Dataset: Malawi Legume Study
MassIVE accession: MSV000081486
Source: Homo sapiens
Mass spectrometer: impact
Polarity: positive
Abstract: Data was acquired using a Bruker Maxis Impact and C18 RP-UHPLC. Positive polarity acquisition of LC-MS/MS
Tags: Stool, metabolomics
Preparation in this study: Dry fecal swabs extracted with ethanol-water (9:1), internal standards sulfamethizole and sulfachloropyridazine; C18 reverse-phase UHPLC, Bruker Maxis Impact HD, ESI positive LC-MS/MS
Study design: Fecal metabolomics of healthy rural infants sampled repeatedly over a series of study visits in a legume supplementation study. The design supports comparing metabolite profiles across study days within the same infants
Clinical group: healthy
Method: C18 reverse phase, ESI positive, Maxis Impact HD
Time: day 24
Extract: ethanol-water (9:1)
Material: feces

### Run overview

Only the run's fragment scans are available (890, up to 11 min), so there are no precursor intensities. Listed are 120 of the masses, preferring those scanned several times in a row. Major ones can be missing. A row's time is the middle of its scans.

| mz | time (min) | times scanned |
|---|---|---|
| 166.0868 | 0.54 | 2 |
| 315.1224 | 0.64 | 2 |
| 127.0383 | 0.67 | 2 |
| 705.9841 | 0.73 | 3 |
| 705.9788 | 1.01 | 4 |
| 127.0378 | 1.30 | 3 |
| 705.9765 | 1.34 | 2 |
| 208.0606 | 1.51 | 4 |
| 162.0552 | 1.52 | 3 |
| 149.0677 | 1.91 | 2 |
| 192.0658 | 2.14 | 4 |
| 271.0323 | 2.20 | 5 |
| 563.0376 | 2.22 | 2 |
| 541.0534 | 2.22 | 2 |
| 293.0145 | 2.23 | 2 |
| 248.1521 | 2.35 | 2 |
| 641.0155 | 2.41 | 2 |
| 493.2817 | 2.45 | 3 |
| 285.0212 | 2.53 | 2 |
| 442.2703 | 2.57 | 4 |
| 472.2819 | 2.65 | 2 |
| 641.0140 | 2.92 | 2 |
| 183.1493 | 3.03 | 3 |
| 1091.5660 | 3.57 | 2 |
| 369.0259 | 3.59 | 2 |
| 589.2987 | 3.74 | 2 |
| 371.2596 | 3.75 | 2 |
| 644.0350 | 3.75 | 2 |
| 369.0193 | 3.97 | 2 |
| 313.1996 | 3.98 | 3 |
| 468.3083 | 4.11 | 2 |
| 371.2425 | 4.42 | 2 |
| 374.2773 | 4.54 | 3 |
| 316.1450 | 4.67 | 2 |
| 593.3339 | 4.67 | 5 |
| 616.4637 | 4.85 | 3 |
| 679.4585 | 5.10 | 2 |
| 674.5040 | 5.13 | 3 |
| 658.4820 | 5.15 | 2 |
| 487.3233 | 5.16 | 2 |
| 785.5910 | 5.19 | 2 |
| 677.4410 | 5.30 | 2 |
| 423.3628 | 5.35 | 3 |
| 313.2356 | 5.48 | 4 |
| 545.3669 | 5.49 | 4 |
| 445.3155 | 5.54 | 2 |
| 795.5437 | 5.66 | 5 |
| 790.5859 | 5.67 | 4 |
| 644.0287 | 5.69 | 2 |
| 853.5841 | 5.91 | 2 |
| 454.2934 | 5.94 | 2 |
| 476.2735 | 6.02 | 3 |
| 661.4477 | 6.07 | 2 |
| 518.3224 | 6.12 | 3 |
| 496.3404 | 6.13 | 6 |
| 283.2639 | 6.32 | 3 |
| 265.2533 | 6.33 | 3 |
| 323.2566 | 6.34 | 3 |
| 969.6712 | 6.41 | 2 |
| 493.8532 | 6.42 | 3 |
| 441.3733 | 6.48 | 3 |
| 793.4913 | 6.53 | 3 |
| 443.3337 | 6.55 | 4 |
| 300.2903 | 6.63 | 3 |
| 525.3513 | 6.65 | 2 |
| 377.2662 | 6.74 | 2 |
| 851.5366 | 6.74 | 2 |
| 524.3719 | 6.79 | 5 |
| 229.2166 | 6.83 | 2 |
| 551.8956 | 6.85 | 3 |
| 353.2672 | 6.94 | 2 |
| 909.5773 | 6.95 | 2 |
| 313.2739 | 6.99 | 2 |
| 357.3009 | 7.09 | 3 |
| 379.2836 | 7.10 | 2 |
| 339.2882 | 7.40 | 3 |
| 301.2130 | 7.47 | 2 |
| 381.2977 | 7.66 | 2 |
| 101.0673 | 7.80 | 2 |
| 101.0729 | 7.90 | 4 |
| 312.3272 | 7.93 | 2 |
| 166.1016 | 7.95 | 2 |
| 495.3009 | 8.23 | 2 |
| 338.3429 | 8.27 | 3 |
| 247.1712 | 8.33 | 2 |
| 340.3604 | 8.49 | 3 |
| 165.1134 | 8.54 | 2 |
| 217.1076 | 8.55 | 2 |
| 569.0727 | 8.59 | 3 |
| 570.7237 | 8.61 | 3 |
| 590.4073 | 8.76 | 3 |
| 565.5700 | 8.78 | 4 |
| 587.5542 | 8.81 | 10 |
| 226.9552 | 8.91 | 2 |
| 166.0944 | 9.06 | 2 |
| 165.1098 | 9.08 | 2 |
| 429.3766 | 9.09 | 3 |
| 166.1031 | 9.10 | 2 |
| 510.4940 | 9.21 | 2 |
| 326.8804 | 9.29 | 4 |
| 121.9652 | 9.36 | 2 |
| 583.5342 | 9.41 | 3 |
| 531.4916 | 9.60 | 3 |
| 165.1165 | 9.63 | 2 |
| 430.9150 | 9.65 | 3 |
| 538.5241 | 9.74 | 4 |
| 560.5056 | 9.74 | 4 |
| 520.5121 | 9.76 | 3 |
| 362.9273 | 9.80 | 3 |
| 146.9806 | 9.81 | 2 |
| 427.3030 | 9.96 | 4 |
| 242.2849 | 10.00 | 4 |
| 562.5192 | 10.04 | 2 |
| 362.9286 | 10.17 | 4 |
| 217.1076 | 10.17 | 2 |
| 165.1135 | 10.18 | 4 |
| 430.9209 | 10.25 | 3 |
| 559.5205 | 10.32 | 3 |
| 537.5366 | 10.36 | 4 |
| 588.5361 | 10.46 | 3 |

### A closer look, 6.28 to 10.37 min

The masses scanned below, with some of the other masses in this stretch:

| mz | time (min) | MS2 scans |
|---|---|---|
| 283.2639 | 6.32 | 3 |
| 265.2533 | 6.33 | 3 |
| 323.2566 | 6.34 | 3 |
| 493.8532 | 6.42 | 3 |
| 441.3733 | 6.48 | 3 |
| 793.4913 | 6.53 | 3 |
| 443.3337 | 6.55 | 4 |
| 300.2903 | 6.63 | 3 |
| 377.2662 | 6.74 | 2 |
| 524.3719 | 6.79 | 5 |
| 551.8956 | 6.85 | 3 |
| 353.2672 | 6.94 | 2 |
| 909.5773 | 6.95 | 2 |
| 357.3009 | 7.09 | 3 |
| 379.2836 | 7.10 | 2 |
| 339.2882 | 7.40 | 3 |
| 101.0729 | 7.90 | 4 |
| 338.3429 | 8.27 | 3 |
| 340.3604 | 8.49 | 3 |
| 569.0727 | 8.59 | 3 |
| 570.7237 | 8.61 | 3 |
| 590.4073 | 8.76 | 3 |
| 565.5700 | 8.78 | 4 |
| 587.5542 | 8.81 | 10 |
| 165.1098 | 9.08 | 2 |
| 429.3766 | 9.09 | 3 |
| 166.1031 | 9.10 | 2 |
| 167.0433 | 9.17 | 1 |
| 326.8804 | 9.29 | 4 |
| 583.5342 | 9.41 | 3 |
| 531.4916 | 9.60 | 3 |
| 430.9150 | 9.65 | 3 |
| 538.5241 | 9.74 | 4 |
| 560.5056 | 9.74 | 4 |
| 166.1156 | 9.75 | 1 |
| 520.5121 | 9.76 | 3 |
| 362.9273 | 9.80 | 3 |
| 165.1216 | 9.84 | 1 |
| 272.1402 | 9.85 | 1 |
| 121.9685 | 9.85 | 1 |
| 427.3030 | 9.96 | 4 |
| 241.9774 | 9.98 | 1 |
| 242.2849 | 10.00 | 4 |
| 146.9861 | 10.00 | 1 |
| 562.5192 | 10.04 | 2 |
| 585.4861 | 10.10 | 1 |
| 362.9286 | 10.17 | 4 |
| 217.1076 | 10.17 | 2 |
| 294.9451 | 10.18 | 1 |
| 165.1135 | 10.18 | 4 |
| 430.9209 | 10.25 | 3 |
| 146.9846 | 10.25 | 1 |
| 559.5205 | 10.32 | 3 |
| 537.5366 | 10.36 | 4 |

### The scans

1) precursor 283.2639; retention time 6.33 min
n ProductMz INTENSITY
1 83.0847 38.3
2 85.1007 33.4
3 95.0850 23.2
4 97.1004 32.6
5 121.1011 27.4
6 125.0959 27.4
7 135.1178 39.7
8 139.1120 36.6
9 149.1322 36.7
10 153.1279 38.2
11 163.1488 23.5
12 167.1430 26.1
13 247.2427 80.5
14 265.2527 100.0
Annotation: Ion formula C18H35O2+; adduct and structure open.
Peak assignments: 83.0847 C6H11+; 85.1007 C6H13+; 95.0850 C7H11+; 97.1004 C7H13+; 121.1011 C9H13+; 125.0959 C8H13O+; 135.1178 C10H15+; 139.1120 C9H15O+; 149.1322 C11H17+; 153.1279 C10H17O+; 167.1430 C11H19O+; 247.2427 C18H31+; 265.2527 C18H33O+

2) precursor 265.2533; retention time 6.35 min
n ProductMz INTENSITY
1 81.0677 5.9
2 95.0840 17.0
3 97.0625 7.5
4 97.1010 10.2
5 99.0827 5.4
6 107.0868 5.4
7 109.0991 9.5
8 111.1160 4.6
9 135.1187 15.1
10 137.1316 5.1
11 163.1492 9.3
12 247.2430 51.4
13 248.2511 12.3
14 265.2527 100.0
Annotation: Ion formula C18H33O+; adduct and structure open.
Peak assignments: 97.1010 C7H13+; 107.0868 C8H11+; 111.1160 C8H15+; 137.1316 C10H17+; 163.1492 C12H19+; 247.2430 C18H31+; 265.2527 C18H33O+ precursor

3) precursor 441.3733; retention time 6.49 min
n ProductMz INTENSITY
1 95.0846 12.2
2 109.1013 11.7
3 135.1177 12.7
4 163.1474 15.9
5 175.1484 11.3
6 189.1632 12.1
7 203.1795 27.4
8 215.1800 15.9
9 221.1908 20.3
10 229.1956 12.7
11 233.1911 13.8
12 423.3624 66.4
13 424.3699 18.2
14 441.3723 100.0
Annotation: Ion formula C30H49O2+; adduct and structure open. Class: Prenol lipids.
Peak assignments: 95.0846 C7H11+; 109.1013 C8H13+; 135.1177 C10H15+; 163.1474 C12H19+; 175.1484 C13H19+; 189.1632 C14H21+; 203.1795 C15H23+; 215.1800 C16H23+; 221.1908 C15H25O+; 229.1956 C17H25+; 233.1911 C16H25O+; 423.3624 C30H47O+; 441.3723 C30H49O2+ precursor

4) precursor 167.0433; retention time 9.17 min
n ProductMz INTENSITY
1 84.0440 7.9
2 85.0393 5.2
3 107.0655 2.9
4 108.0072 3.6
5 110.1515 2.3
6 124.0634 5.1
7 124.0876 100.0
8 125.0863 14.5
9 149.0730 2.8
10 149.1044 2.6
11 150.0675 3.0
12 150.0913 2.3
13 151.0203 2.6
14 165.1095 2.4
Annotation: Small ions: 85.0393 C3H5N2O+, 84.0440 C4H6NO+. Formula: undetermined. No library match.

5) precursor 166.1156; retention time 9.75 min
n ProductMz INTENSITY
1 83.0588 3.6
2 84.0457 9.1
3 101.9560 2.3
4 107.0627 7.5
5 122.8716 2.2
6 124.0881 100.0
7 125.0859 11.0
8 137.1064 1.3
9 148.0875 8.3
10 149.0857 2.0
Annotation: Likely formula C8H12N4 ([M+H]+, ion C8H13N4+). What was isolated is the M+1 isotope of that ion.

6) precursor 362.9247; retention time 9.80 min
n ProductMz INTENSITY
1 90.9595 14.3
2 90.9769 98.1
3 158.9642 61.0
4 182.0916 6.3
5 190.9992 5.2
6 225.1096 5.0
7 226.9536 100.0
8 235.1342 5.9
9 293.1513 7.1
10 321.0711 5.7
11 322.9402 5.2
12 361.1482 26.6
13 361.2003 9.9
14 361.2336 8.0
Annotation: Reads as salt cluster ion.

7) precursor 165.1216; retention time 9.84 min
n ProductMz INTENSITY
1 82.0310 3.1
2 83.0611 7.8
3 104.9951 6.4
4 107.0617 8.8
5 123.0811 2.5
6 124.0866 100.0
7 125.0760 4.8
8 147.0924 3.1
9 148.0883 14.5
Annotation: Likely formula C9H13N3 ([M+H]+, ion C9H14N3+). What was isolated is the M+1 isotope of that ion.

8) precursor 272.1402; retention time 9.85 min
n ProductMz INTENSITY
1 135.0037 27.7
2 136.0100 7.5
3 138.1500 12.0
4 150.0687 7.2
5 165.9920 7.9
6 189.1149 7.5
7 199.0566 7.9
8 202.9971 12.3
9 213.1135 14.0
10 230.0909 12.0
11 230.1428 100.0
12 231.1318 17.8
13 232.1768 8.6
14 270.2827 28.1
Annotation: Tentative formulas, best first: C15H18N3O2+ 0.18. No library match.

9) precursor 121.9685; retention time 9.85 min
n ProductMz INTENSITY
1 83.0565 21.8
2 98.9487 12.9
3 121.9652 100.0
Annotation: Reads as inorganic or metal-containing ion. This scan alone may not settle the call.

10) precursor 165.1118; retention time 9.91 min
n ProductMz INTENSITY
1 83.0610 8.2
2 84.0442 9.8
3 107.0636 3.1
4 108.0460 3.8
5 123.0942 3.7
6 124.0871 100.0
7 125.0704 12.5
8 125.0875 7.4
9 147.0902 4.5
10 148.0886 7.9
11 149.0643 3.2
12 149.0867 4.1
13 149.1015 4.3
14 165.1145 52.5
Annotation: Small ions: 83.0610 C4H7N2+. Formula: undetermined. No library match.

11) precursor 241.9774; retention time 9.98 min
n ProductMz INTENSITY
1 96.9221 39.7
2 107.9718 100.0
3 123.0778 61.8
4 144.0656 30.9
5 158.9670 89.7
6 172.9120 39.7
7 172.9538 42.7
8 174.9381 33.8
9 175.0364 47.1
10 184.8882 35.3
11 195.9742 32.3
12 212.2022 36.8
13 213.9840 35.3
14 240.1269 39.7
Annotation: Tentative composition C10H6Cl2NO2+. This scan alone may not settle the call.

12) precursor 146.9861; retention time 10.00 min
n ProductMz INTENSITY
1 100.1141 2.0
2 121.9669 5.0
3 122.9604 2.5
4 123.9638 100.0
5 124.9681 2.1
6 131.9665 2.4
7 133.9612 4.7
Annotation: Reads as inorganic or metal-containing ion.

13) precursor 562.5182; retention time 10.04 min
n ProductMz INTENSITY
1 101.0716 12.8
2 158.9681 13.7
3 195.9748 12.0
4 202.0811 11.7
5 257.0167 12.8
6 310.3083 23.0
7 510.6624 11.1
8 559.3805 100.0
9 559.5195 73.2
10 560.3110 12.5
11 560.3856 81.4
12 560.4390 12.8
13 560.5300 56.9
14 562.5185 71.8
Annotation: Tentative composition C36H68NO3+. This scan alone may not settle the call. Some main peaks are unassigned, so the spectrum may be mixed.

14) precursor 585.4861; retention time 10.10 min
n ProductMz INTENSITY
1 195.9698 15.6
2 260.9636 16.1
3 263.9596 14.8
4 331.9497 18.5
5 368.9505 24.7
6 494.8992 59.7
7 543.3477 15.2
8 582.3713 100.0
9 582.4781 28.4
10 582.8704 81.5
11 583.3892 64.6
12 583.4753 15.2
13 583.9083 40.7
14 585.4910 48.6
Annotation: Tentative composition C36H66NaO4+. This scan alone may not settle the call. Some main peaks are unassigned, so the spectrum may be mixed.

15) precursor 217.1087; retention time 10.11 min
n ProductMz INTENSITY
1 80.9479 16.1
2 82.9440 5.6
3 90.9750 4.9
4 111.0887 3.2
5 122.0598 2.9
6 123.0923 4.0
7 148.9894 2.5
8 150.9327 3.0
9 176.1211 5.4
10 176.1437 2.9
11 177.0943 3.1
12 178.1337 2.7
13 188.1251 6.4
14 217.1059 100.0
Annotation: Reads as inorganic or metal-containing ion. This scan alone may not settle the call.

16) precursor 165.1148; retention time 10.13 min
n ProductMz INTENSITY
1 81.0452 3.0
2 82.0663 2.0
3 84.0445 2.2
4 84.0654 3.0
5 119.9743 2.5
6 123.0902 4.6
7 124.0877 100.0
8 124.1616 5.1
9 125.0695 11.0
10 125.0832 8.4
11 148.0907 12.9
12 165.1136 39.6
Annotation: Tentative formulas, best first: C8H13N4+ 0.45. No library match.

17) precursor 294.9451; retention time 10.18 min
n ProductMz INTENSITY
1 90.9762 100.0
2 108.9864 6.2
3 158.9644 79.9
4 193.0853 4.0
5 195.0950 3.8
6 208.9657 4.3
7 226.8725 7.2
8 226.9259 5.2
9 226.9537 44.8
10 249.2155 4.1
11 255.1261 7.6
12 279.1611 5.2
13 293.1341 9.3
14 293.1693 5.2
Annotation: Reads as inorganic or metal-containing ion.

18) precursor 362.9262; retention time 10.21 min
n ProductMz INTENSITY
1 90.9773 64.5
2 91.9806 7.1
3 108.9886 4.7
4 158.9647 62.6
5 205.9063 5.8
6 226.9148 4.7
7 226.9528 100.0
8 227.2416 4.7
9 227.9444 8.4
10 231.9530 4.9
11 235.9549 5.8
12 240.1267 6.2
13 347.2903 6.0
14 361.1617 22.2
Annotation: Reads as salt cluster ion.

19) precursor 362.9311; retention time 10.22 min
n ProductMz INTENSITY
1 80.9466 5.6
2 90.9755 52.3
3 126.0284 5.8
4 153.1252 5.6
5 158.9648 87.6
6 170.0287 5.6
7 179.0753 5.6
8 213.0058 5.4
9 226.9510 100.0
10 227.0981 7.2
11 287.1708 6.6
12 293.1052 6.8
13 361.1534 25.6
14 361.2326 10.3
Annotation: Reads as inorganic or metal-containing ion.

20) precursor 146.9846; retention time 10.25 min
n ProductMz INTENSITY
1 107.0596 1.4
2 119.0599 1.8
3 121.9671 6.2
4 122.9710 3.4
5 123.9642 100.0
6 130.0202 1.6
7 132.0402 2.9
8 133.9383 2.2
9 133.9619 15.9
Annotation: Reads as inorganic or metal-containing ion.

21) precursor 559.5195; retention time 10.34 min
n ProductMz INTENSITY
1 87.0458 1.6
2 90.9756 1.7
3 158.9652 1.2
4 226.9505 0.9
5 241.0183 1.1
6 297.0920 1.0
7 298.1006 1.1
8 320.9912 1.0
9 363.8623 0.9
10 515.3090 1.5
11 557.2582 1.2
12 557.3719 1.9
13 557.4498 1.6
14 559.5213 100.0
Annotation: Tentative composition C34H68N2NaO2+. Another ion of the same compound would help confirm this.

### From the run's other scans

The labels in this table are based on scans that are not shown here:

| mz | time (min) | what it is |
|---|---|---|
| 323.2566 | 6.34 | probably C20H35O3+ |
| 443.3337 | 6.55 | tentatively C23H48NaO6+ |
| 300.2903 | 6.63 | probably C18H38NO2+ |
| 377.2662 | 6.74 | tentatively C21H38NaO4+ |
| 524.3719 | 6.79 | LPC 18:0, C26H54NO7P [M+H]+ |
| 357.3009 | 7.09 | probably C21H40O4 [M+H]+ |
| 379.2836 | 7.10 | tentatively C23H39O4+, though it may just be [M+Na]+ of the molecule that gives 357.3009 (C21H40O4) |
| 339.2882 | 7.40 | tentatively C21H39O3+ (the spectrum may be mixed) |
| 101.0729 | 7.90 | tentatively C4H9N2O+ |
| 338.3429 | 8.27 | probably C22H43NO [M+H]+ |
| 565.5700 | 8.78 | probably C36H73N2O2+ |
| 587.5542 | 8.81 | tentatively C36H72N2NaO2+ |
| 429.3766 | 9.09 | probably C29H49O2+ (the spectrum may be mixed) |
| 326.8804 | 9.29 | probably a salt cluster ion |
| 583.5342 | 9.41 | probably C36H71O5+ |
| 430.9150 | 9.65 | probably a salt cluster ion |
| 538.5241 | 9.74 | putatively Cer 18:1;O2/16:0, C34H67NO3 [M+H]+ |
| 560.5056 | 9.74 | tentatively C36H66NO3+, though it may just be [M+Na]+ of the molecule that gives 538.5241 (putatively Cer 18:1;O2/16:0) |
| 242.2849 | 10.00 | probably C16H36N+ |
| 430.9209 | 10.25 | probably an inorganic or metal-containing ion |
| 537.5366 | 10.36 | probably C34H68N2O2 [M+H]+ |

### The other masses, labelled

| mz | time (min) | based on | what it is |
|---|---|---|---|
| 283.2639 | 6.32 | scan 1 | C18H35O2+ |
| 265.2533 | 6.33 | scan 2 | C18H33O+ |
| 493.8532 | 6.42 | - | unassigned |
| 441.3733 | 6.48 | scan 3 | C30H49O2+ |
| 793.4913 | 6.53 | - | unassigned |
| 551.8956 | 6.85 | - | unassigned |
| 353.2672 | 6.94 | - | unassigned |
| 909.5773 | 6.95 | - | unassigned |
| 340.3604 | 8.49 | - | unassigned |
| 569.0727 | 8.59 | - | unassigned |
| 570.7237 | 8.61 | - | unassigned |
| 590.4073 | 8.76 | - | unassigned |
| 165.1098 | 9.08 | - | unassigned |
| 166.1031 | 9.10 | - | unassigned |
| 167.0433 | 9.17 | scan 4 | unassigned |
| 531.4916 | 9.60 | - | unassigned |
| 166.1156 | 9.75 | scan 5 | perhaps an isotope peak of C8H13N4+ |
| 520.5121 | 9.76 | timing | probably [M+H-H2O]+ of the molecule that gives 538.5241 (putatively Cer 18:1;O2/16:0) |
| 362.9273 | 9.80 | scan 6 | probably a salt cluster ion |
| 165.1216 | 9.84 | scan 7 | perhaps an isotope peak of C9H14N3+ |
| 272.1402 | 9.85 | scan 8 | unassigned |
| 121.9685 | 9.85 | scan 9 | probably an inorganic or metal-containing ion |
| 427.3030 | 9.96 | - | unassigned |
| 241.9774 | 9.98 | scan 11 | tentatively C10H6Cl2NO2+ |
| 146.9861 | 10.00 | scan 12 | probably an inorganic or metal-containing ion |
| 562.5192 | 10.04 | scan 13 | tentatively C36H68NO3+ (the spectrum may be mixed) |
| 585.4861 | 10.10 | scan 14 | tentatively C36H66NaO4+ (the spectrum may be mixed) |
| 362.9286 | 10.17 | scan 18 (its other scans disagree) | probably a salt cluster ion |
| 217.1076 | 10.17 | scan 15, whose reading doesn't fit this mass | unassigned |
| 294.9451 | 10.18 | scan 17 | probably an inorganic or metal-containing ion |
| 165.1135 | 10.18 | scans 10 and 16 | unassigned |
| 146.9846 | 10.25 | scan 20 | probably an inorganic or metal-containing ion |
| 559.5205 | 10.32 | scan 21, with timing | probably [M+Na]+ of the molecule that gives 537.5366 (C34H68N2O2) |

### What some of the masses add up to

- At 9.74 min, 2 masses probably come from one molecule, putatively Cer 18:1;O2/16:0 (C34H67NO3): 538.5241 [M+H]+ and 520.5121 [M+H-H2O]+.
- At 10.36 min, 2 masses probably come from one molecule, C34H68N2O2: 537.5366 [M+H]+ and 559.5205 [M+Na]+.